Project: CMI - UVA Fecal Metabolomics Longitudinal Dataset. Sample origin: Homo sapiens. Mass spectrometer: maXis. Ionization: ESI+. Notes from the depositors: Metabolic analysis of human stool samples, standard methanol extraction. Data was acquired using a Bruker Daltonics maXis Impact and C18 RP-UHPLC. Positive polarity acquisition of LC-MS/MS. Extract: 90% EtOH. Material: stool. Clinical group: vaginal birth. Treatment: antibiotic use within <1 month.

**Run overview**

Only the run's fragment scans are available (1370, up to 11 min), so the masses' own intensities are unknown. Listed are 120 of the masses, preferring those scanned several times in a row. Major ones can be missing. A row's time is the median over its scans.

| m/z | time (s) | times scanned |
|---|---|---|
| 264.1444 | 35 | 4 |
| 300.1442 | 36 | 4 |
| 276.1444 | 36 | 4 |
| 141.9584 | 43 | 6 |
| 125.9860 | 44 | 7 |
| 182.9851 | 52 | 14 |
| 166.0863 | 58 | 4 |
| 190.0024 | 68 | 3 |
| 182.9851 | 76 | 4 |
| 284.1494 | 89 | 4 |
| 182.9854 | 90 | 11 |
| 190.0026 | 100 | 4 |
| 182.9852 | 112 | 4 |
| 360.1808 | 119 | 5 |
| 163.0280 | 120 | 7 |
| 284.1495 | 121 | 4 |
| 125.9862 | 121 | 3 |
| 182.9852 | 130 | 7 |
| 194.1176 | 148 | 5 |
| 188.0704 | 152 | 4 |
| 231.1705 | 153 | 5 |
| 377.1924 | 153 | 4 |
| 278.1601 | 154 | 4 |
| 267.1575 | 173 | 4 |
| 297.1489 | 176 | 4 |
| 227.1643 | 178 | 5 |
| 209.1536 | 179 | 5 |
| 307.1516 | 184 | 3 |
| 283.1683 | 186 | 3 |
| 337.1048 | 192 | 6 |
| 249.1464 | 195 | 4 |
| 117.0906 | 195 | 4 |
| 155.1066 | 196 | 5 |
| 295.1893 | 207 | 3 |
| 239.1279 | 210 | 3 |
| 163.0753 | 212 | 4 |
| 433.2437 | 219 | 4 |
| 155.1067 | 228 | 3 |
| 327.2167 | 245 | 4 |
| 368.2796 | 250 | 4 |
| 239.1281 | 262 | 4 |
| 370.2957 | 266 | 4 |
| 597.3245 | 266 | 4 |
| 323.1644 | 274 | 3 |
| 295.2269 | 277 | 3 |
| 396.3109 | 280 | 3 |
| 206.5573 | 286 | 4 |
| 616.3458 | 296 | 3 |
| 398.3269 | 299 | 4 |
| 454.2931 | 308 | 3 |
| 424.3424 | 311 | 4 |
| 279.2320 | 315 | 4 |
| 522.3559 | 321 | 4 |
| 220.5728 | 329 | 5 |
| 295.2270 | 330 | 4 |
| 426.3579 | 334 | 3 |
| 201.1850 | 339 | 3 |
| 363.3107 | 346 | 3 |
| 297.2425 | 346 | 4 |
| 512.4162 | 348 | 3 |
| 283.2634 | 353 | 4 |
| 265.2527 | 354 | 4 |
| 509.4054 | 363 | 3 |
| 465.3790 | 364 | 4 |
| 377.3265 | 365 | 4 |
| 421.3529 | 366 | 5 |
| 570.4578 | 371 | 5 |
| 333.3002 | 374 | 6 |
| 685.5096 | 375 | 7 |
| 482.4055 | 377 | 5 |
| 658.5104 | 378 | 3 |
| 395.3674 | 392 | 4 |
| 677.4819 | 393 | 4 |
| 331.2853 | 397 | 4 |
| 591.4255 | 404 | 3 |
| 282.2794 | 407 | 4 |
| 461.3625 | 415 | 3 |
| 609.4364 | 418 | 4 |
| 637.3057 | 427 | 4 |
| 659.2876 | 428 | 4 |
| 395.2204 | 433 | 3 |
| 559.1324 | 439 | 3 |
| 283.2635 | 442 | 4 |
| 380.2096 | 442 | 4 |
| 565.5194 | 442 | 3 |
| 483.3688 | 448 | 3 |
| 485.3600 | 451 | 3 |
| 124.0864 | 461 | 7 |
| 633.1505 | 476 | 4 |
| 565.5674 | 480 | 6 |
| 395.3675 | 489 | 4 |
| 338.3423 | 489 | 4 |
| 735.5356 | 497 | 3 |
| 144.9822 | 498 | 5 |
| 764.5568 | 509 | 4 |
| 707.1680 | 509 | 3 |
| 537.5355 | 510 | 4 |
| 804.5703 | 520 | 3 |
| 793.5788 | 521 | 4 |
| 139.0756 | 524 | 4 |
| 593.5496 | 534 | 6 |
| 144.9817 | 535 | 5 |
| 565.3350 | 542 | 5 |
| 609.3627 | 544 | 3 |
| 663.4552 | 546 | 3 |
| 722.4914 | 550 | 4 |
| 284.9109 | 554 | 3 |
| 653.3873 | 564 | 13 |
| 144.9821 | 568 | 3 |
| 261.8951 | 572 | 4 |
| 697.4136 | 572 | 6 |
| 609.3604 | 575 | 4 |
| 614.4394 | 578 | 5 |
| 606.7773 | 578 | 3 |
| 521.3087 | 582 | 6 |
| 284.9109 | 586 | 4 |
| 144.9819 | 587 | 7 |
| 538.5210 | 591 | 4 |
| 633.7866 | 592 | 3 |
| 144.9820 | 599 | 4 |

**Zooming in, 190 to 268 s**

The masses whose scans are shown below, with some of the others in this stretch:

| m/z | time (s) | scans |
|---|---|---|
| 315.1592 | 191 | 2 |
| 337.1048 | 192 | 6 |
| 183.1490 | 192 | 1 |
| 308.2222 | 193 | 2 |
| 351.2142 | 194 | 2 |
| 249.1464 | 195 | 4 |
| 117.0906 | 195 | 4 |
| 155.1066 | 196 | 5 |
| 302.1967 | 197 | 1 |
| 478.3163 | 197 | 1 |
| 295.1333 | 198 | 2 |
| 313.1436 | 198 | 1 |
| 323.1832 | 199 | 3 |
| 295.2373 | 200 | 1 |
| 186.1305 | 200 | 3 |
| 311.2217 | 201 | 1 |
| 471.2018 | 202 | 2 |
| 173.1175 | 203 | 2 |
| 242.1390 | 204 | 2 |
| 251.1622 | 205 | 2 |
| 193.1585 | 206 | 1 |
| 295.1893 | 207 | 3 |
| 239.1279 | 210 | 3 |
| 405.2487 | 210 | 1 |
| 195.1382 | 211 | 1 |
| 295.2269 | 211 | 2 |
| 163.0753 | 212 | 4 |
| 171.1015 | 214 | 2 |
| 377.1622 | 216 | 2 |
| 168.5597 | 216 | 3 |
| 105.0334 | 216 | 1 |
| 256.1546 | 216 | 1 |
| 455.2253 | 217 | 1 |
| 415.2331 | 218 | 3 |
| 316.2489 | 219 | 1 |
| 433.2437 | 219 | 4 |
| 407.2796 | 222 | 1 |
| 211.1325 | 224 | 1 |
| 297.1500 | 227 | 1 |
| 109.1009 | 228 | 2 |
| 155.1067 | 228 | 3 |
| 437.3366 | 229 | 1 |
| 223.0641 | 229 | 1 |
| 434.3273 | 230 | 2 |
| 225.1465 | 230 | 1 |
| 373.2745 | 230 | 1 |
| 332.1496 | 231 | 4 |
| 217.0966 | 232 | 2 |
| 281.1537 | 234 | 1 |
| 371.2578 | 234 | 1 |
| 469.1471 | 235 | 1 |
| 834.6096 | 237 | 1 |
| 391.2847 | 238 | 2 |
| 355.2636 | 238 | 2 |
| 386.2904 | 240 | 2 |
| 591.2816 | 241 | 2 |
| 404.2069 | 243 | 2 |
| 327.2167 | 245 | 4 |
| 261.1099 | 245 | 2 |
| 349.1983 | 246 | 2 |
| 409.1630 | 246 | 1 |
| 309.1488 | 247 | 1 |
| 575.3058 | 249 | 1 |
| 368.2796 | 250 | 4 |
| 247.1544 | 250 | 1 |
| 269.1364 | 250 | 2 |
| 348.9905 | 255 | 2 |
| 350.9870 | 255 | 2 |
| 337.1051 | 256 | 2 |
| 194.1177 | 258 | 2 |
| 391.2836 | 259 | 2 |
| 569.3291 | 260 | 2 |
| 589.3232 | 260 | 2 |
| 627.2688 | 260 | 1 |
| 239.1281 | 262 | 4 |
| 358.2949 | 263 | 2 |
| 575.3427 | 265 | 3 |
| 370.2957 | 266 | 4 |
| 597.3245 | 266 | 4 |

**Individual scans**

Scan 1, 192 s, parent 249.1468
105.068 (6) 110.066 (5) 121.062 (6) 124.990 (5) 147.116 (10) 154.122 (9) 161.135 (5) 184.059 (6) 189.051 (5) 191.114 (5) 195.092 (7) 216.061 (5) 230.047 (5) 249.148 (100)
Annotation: Small ions: 147.116 C11H15+.

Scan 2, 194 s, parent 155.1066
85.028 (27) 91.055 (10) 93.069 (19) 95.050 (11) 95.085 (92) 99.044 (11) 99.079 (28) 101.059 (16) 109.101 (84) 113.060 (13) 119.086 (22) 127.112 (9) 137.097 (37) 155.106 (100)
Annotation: C9H15O2+; most likely C9H14O2 as [M+H]+. No structure assigned. Estimated probability 0.91.
Peak assignments: 85.028 C4H5O2+ loss of C5H10; 91.055 C7H7+; 95.085 C7H11+ loss of C2H4O2; 99.044 C5H7O2+ loss of C4H8; 101.059 C5H9O2+ loss of C4H6; 109.101 C8H13+ loss of CH2O2; 113.060 C6H9O2+ loss of C3H6; 119.086 C9H11+ loss of 2 H2O; 127.112 C8H15O+ loss of CO; 155.106 precursor
Possible structures for C9H14O2 [M+H]+ (probability): 5-pent-1-enyloxolan-2-one, CCCC=CC1CCC(=O)O1 0.14; 5-(3-methylbut-1-enyl)oxolan-2-one, CC(C)C=CC1CCC(=O)O1 0.04; not listed 0.82

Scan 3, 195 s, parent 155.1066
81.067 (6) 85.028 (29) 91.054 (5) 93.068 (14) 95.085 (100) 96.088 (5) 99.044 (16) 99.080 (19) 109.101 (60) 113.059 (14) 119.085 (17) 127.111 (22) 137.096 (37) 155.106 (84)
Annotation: Ion formula C9H15O2+; adduct and structure open. Estimated probability 1.00.
Peak assignments: 85.028 C4H5O2+ loss of C5H10; 91.054 C7H7+; 95.085 C7H11+ loss of C2H4O2; 99.044 C5H7O2+ loss of C4H8; 99.080 C6H11O+ loss of C3H4O; 109.101 C8H13+ loss of CH2O2; 113.059 C6H9O2+ loss of C3H6; 119.085 C9H11+ loss of 2 H2O; 127.111 C8H15O+ loss of CO; 137.096 C9H13O+ loss of H2O; 155.106 precursor

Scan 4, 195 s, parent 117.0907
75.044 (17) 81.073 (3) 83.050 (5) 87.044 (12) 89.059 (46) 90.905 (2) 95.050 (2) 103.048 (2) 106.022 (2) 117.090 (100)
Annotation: C6H13O2+; most likely C6H12O2 as [M+H]+. No structure assigned. Estimated probability 0.98. Likely class: Fatty Acyls.
Peak assignments: 75.044 C3H7O2+ loss of C3H6; 83.050 C5H7O+; 87.044 C4H7O2+ loss of C2H6; 89.059 C4H9O2+ loss of C2H4; 117.090 precursor
Possible structures for C6H12O2 [M+H]+ (probability): hexanoate, CCCCCC(=O)O 0.37; 4-Methylvaleric acid, CC(C)CCC(=O)O 0.07; 2-Methylvaleric Acid, CCCC(C)C(=O)O 0.04; 2,2-dimethylbutyric acid, CCC(C)(C)C(=O)O 0.03; 2-ethylbutyric acid, CCC(CC)C(=O)O 0.03; not listed 0.46

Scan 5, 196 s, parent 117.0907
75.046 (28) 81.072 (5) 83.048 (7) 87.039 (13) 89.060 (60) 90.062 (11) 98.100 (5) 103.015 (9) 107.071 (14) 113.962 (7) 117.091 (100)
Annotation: Ion formula C6H13O2+; adduct and structure open. A better scan would help confirm this.

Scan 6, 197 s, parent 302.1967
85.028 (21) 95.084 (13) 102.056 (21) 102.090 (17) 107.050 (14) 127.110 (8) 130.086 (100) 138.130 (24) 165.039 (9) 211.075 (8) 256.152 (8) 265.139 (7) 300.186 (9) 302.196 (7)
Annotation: C15H28NO5+; most likely C15H27NO5 as [M+H]+. No structure assigned. Estimated probability 0.79.
Peak assignments: 85.028 C4H5O2+; 102.056 C4H8NO2+; 130.086 C6H12NO2+; 302.196 precursor

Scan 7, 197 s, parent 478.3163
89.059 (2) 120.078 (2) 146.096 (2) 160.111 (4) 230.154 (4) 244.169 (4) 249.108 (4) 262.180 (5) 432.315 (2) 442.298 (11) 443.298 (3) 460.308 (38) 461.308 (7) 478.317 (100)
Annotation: Ion formula C27H44NO6+; adduct and structure open. A better scan would help confirm this.

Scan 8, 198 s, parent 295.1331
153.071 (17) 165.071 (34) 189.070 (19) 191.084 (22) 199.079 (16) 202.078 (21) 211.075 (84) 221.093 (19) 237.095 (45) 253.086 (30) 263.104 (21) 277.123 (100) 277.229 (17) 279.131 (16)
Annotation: Ion formula C19H19O3+; adduct and structure open. Estimated probability 0.95.
Peak assignments: 189.070 C15H9+; 191.084 C15H11+; 202.078 C16H10+•; 211.075 C14H11O2+ loss of C5H8O; 253.086 C16H13O3+ loss of C3H6; 277.123 C19H17O2+ loss of H2O
Possible structures for C19H18O3 [M+H]+ (probability): O=C1C=CCCc2ccc(O)c(c2)-c2cc(ccc2O)CC1 0.19; not listed 0.81

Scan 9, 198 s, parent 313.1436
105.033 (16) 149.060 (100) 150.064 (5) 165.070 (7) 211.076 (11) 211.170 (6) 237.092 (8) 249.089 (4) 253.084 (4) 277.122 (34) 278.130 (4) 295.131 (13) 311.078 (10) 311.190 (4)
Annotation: C19H21O4+; most likely C19H20O4 as [M+H]+. No structure assigned. Estimated probability 0.76.
Peak assignments: 105.033 C7H5O+; 149.060 C9H9O2+; 165.070 C13H9+; 277.122 C19H17O2+ loss of 2 H2O; 295.131 C19H19O3+ loss of H2O

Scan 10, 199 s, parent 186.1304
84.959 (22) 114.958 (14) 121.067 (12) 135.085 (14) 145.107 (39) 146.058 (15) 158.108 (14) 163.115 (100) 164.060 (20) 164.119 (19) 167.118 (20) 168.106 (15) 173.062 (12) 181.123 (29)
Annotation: Not annotated.

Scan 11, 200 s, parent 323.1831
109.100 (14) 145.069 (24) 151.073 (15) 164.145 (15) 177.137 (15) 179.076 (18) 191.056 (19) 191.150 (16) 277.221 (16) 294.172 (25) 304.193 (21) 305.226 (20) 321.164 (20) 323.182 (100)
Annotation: Tentative composition C16H28NaO5+. The call may need more than this one scan. Much of the strong signal is not assigned to this ion.

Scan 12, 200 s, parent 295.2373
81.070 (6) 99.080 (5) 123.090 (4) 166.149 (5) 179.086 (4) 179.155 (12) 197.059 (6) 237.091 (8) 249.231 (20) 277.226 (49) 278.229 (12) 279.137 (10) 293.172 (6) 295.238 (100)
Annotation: Tentative composition C17H31N2O2+. Estimated probability 0.61.
Peak assignments: 81.070 C6H9+; 99.080 C6H11O+; 249.231 C16H29N2+ loss of CH2O2; 277.226 C17H29N2O+ loss of H2O; 295.238 precursor

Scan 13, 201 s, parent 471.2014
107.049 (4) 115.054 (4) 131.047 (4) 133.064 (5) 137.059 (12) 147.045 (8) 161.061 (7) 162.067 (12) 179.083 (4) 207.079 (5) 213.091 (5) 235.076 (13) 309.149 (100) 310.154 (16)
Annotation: Tentative composition C26H31O8+. Estimated probability 0.75.
Peak assignments: 107.049 C7H7O+; 115.054 C9H7+; 133.064 C9H9O+; 137.059 C8H9O2+; 162.067 C10H10O2+•; 207.079 C15H11O+; 213.091 C14H13O2+; 235.076 C16H11O2+; 309.149 C20H21O3+

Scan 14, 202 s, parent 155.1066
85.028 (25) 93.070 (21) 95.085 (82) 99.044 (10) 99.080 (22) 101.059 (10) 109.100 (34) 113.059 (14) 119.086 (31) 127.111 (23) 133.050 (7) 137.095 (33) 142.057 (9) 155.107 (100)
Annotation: C9H15O2+; most likely C9H14O2 as [M+H]+. No structure assigned. Estimated probability 0.90.
Peak assignments: 85.028 C4H5O2+ loss of C5H10; 93.070 C7H9+ loss of C2H6O2; 95.085 C7H11+ loss of C2H4O2; 99.044 C5H7O2+ loss of C4H8; 99.080 C6H11O+ loss of C3H4O; 101.059 C5H9O2+ loss of C4H6; 109.100 C8H13+ loss of CH2O2; 113.059 C6H9O2+ loss of C3H6; 127.111 C8H15O+ loss of CO; 137.095 C9H13O+ loss of H2O; 155.107 precursor
Possible structures for C9H14O2 [M+H]+ (probability): 5-pent-1-enyloxolan-2-one, CCCC=CC1CCC(=O)O1 0.14; 5-(3-methylbut-1-enyl)oxolan-2-one, CC(C)C=CC1CCC(=O)O1 0.04; not listed 0.82

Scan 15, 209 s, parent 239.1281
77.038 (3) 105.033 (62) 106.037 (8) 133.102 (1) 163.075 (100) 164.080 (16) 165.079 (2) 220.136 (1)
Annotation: C13H19O4+; most likely C13H18O4 as [M+H]+. No structure assigned. Estimated probability 1.00. Likely class: Benzene and substituted derivatives.
Peak assignments: 105.033 C7H5O+; 163.075 C10H11O2+ loss of C3H8O2

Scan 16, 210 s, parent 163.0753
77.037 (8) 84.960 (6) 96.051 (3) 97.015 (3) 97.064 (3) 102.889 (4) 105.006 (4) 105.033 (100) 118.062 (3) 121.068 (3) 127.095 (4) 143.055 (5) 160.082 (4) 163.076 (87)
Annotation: Ion formula C10H11O2+; adduct and structure open. May be an in-source fragment. Estimated probability 0.96.
Peak assignments: 105.033 C7H5O+ loss of C3H6O; 163.076 precursor

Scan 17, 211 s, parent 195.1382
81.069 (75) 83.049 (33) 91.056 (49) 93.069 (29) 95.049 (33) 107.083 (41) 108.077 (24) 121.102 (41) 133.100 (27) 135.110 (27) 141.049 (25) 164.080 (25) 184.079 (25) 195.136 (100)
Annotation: Small ions: 95.049 C6H7O+, 93.069 C7H9+.

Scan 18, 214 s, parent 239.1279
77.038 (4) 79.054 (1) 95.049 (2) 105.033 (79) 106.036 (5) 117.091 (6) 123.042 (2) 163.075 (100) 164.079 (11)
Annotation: C13H19O4+; most likely C13H18O4 as [M+H]+. No structure assigned. Estimated probability 0.97. Likely class: Benzene and substituted derivatives.
Peak assignments: 105.033 C7H5O+; 117.091 C6H13O2+; 163.075 C10H11O2+ loss of C3H8O2

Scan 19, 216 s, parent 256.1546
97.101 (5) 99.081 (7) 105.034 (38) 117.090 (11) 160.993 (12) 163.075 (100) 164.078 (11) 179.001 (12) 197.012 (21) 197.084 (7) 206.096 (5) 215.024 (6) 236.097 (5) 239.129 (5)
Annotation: C13H22NO4+; most likely C13H18O4 as [M+NH4]+. No structure assigned. Estimated probability 0.97. Likely class: Benzene and substituted derivatives.
Peak assignments: 97.101 C7H13+; 99.081 C6H11O+; 105.034 C7H5O+; 117.090 C6H13O2+; 163.075 C10H11O2+
Possible structures for C13H18O4 [M+NH4]+ (probability): 1-(2-hydroxypropoxy)propan-2-yl benzoate, CC(O)COCC(C)OC(=O)c1ccccc1 0.28; 1-(1-hydroxypropan-2-yloxy)propan-2-yl benzoate, CC(CO)OCC(C)OC(=O)c1ccccc1 0.09; 2-(2-hydroxypropoxy)propyl benzoate, CC(O)COC(C)COC(=O)c1ccccc1 0.07; 2-(1-hydroxypropan-2-yloxy)propyl benzoate, CC(CO)OC(C)COC(=O)c1ccccc1 0.03; not listed 0.53

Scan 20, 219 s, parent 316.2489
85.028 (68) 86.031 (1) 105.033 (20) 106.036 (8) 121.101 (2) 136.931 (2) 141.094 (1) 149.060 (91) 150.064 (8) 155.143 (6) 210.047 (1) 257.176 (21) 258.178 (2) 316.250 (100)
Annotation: Mass differences fit C3H9N to 257.176. Candidate ion formulas, none certain: C17H34NO4+, score 0.77. Top candidate: [M+H]+ of C17H33NO4. Assuming C17H34NO4+: fragment formulas: 155.143 C10H19O+, 149.060 C9H9O2+, 105.033 C7H5O+, 85.028 C4H5O2+.

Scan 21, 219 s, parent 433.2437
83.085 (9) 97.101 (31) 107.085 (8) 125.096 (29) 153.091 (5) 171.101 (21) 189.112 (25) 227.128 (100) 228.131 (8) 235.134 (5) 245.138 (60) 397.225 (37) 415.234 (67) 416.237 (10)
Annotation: Tentative composition C21H37O9+.
Peak assignments: 83.085 C6H11+; 97.101 C7H13+; 107.085 C8H11+; 125.096 C8H13O+; 153.091 C9H13O2+; 171.101 C9H15O3+; 189.112 C9H17O4+; 227.128 C12H19O4+; 245.138 C12H21O5+; 415.234 C21H35O8+ loss of H2O

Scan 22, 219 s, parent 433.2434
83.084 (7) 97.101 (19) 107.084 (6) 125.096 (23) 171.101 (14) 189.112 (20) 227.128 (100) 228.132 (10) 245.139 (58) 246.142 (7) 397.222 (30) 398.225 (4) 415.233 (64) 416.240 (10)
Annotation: Tentative composition C21H37O9+.
Peak assignments: 97.101 C7H13+; 107.084 C8H11+; 125.096 C8H13O+; 171.101 C9H15O3+; 189.112 C9H17O4+; 227.128 C12H19O4+; 397.222 C21H33O7+ loss of 2 H2O; 415.233 C21H35O8+ loss of H2O; 416.240 C21H36O8+•

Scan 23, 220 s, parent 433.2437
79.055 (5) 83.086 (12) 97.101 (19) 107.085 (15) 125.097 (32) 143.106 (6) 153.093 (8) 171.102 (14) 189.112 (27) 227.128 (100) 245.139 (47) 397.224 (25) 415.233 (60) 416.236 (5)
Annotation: Tentative composition C21H37O9+.
Peak assignments: 79.055 C6H7+; 83.086 C6H11+; 97.101 C7H13+; 107.085 C8H11+; 143.106 C8H15O2+; 171.102 C9H15O3+; 189.112 C9H17O4+; 227.128 C12H19O4+; 245.139 C12H21O5+; 415.233 C21H35O8+ loss of H2O

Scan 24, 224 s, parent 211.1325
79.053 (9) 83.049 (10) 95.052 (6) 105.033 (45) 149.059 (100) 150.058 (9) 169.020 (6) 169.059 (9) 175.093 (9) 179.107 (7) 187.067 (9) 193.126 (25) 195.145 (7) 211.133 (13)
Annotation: Ion formula C12H19O3+; adduct and structure open. Estimated probability 0.97.
Peak assignments: 83.049 C5H7O+; 105.033 C7H5O+; 149.059 C9H9O2+; 179.107 C11H15O2+ loss of CH4O; 211.133 precursor

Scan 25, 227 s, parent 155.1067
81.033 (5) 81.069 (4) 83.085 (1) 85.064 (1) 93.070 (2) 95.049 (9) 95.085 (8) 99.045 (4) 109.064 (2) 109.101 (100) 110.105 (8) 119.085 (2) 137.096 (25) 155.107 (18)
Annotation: Ion formula C9H15O2+; adduct and structure open. Estimated probability 1.00.
Peak assignments: 81.033 C5H5O+ loss of C4H10O; 95.049 C6H7O+ loss of C3H8O; 95.085 C7H11+ loss of C2H4O2; 109.101 C8H13+ loss of CH2O2; 137.096 C9H13O+ loss of H2O; 155.107 precursor

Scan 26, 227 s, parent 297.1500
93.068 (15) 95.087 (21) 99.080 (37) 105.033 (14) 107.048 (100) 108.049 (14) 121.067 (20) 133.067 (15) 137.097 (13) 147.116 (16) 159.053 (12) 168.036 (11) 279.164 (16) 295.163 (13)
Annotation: Tentative composition C19H21O3+. A better scan would help confirm this.

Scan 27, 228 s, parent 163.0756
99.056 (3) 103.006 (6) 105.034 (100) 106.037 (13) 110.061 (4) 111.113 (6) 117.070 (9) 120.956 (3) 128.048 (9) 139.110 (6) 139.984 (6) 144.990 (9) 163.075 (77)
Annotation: Ion formula C10H11O2+; adduct and structure open. May be an in-source fragment. Estimated probability 0.97.
Peak assignments: 105.034 C7H5O+ loss of C3H6O; 117.070 C9H9+ loss of CH2O2; 163.075 precursor

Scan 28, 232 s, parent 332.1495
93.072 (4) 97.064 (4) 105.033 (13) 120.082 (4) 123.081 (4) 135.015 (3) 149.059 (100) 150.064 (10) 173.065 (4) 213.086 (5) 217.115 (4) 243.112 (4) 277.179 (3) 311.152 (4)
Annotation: Ion formula C18H22NO5+; adduct and structure open. Estimated probability 0.97.
Peak assignments: 105.033 C7H5O+; 123.081 C8H11O+; 149.059 C9H9O2+

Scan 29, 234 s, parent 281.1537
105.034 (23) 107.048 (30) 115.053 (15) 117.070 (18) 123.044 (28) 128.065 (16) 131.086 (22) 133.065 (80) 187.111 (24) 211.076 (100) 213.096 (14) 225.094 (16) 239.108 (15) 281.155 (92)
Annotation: Small ions: 131.086 C10H11+, 123.044 C7H7O2+, 117.070 C9H9+, 115.053 C9H7+.

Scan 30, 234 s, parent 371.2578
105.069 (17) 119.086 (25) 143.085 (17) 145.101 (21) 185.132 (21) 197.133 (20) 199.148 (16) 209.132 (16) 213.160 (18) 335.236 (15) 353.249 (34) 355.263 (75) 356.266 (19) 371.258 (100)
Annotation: Ion formula C24H35O3+; adduct and structure open.

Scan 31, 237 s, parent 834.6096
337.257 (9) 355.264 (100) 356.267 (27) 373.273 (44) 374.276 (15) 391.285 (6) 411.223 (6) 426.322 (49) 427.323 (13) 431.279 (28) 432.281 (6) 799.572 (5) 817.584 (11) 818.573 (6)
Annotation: Ion formula C48H84NO10+; adduct and structure open. Estimated probability 0.97. Likely class: Steroids and steroid derivatives.
Peak assignments: 337.257 C17H37O6+; 355.264 C24H35O2+; 373.273 C24H37O3+; 391.285 C24H39O4+; 411.223 C18H35O10+; 426.322 C24H44NO5+; 431.279 C26H39O5+; 799.572 C48H79O9+ loss of H2O + NH3; 817.584 C48H81O10+ loss of NH3; 818.573 C47H80NO10+ loss of CH4

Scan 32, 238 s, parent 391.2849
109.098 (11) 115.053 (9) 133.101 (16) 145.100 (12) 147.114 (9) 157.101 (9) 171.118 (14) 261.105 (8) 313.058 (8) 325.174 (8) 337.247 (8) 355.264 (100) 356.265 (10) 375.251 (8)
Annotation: Ion formula C24H39O4+; adduct and structure open. Estimated probability 0.99. Likely class: Steroids and steroid derivatives.
Peak assignments: 115.053 C9H7+; 133.101 C10H13+; 145.100 C11H13+; 157.101 C12H13+; 355.264 C24H35O2+ loss of 2 H2O; 375.251 C23H35O4+ loss of CH4

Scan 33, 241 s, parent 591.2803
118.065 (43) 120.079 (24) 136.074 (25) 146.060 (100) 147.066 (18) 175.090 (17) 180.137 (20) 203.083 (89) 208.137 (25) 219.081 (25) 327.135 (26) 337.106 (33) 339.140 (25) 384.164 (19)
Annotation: Small ions: 118.065 C8H8N+.

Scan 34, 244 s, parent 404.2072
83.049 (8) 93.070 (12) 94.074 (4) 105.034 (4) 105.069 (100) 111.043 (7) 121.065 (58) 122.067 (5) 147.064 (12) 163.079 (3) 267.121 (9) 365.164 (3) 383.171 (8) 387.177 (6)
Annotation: C22H30NO6+; most likely C22H26O6 as [M+NH4]+. No structure assigned. Estimated probability 0.92.
Peak assignments: 83.049 C5H7O+; 93.070 C7H9+; 105.069 C8H9+; 111.043 C6H7O2+; 121.065 C8H9O+; 147.064 C6H11O4+; 267.121 C14H19O5+
Possible structures for C22H26O6 [M+NH4]+ (probability): Cc1ccc(C2OC3COC(c4ccc(C)cc4)OC3C(C(O)CO)O2)cc1 0.47; Cc1ccc(C2OCC(C(O)C(O)C3COC(c4ccc(C)cc4)O3)O2)cc1 0.09; Cc1ccccc1C1OC2COC(c3ccccc3C)OC2C(C(O)CO)O1 0.04; Cc1ccc(C2OCC(C3OC(c4ccc(C)cc4)OC3C(O)CO)O2)cc1 0.03; not listed 0.37

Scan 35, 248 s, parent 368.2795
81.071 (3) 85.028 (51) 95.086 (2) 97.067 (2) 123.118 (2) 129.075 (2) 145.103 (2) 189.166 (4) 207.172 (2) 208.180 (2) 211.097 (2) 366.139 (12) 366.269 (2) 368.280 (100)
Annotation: Ion formula C21H38NO4+; adduct and structure open. A better scan would help confirm this. Estimated probability 0.95.
Peak assignments: 85.028 C4H5O2+; 95.086 C7H11+; 368.280 precursor

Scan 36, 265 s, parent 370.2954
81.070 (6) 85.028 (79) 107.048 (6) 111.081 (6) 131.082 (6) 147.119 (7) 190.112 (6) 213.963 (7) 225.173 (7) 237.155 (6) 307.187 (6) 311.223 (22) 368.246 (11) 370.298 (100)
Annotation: Level 3: CAR 14:1 | C21H39NO4 | [M+H]+.
Peak assignments: 81.070 C6H9+; 85.028 C4H5O2+; 107.048 C7H7O+; 111.081 C7H11O+; 370.298 precursor

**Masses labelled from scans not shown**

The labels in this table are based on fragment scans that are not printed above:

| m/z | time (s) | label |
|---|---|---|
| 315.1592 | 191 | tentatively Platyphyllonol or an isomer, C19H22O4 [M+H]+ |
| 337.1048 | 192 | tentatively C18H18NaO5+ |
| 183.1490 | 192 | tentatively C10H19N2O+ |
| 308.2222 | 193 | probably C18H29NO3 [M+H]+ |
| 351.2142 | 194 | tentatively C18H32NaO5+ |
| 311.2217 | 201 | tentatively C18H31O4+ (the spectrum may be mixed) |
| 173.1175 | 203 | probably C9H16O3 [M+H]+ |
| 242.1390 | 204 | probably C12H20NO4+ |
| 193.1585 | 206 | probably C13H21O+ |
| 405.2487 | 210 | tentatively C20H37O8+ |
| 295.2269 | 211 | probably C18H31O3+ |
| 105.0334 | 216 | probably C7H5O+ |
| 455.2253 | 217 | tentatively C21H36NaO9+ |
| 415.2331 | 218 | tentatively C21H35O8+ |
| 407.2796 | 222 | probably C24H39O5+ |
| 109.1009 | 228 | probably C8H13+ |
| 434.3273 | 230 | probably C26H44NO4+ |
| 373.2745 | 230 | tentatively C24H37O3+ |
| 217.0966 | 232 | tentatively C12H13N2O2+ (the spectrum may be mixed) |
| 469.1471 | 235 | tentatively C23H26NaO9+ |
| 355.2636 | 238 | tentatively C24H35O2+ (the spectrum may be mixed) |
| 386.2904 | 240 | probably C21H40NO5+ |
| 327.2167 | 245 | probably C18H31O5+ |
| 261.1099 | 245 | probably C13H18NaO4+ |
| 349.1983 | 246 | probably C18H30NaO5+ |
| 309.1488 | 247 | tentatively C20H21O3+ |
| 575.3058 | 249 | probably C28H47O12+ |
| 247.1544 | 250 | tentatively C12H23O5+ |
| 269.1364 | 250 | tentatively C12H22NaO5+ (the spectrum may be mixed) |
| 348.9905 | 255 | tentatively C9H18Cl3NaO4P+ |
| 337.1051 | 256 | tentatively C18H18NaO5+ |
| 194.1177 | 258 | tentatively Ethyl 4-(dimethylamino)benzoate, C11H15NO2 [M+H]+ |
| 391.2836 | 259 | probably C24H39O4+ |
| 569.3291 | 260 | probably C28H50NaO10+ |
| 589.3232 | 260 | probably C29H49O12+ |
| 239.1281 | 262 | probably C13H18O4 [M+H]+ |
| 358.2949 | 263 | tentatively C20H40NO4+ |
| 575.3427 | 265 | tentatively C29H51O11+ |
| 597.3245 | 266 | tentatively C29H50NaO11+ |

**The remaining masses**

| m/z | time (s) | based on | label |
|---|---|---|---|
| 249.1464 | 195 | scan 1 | unassigned |
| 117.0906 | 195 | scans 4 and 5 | probably C6H12O2 [M+H]+ |
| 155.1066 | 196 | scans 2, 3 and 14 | probably C9H14O2 [M+H]+ |
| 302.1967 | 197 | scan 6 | probably C15H27NO5 [M+H]+ |
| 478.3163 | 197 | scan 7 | probably C27H44NO6+ |
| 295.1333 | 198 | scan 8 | C19H19O3+ |
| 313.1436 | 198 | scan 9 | probably C19H20O4 [M+H]+ |
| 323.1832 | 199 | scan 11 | tentatively C16H28NaO5+ (the spectrum may be mixed) |
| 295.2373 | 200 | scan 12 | tentatively C17H31N2O2+ |
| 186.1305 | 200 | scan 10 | unassigned |
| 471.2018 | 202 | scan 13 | tentatively C26H31O8+ |
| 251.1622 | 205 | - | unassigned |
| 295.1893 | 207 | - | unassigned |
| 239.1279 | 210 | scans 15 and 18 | probably C13H18O4 [M+H]+ |
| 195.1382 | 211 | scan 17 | unassigned |
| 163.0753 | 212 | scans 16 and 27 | C10H11O2+ |
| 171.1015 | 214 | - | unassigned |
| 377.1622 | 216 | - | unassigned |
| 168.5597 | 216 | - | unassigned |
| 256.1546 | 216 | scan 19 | probably C13H18O4 [M+NH4]+ |
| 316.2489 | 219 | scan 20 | unassigned |
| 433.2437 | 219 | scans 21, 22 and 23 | tentatively C21H37O9+ |
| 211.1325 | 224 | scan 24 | C12H19O3+ |
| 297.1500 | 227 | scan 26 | tentatively C19H21O3+ |
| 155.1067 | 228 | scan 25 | C9H15O2+ |
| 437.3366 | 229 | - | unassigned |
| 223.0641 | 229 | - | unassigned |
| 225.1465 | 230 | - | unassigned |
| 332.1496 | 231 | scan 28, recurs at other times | C18H22NO5+ (perhaps background, or a peak's tail) |
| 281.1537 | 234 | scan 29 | unassigned |
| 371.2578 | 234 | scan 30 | probably C24H35O3+ |
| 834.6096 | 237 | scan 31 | C48H84NO10+ |
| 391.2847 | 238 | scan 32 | C24H39O4+ |
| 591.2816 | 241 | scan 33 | unassigned |
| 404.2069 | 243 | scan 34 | probably C22H26O6 [M+NH4]+ |
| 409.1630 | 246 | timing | probably [M+Na]+ of the molecule that gives 404.2069 (C22H26O6) |
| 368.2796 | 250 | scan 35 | probably C21H38NO4+ |
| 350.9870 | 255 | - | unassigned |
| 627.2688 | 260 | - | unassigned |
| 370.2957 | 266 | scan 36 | CAR 14:1, C21H39NO4 [M+H]+ |

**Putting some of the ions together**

- At 243 s, 2 masses probably come from one molecule, C22H26O6: 404.2069 [M+NH4]+ and 409.1630 [M+Na]+.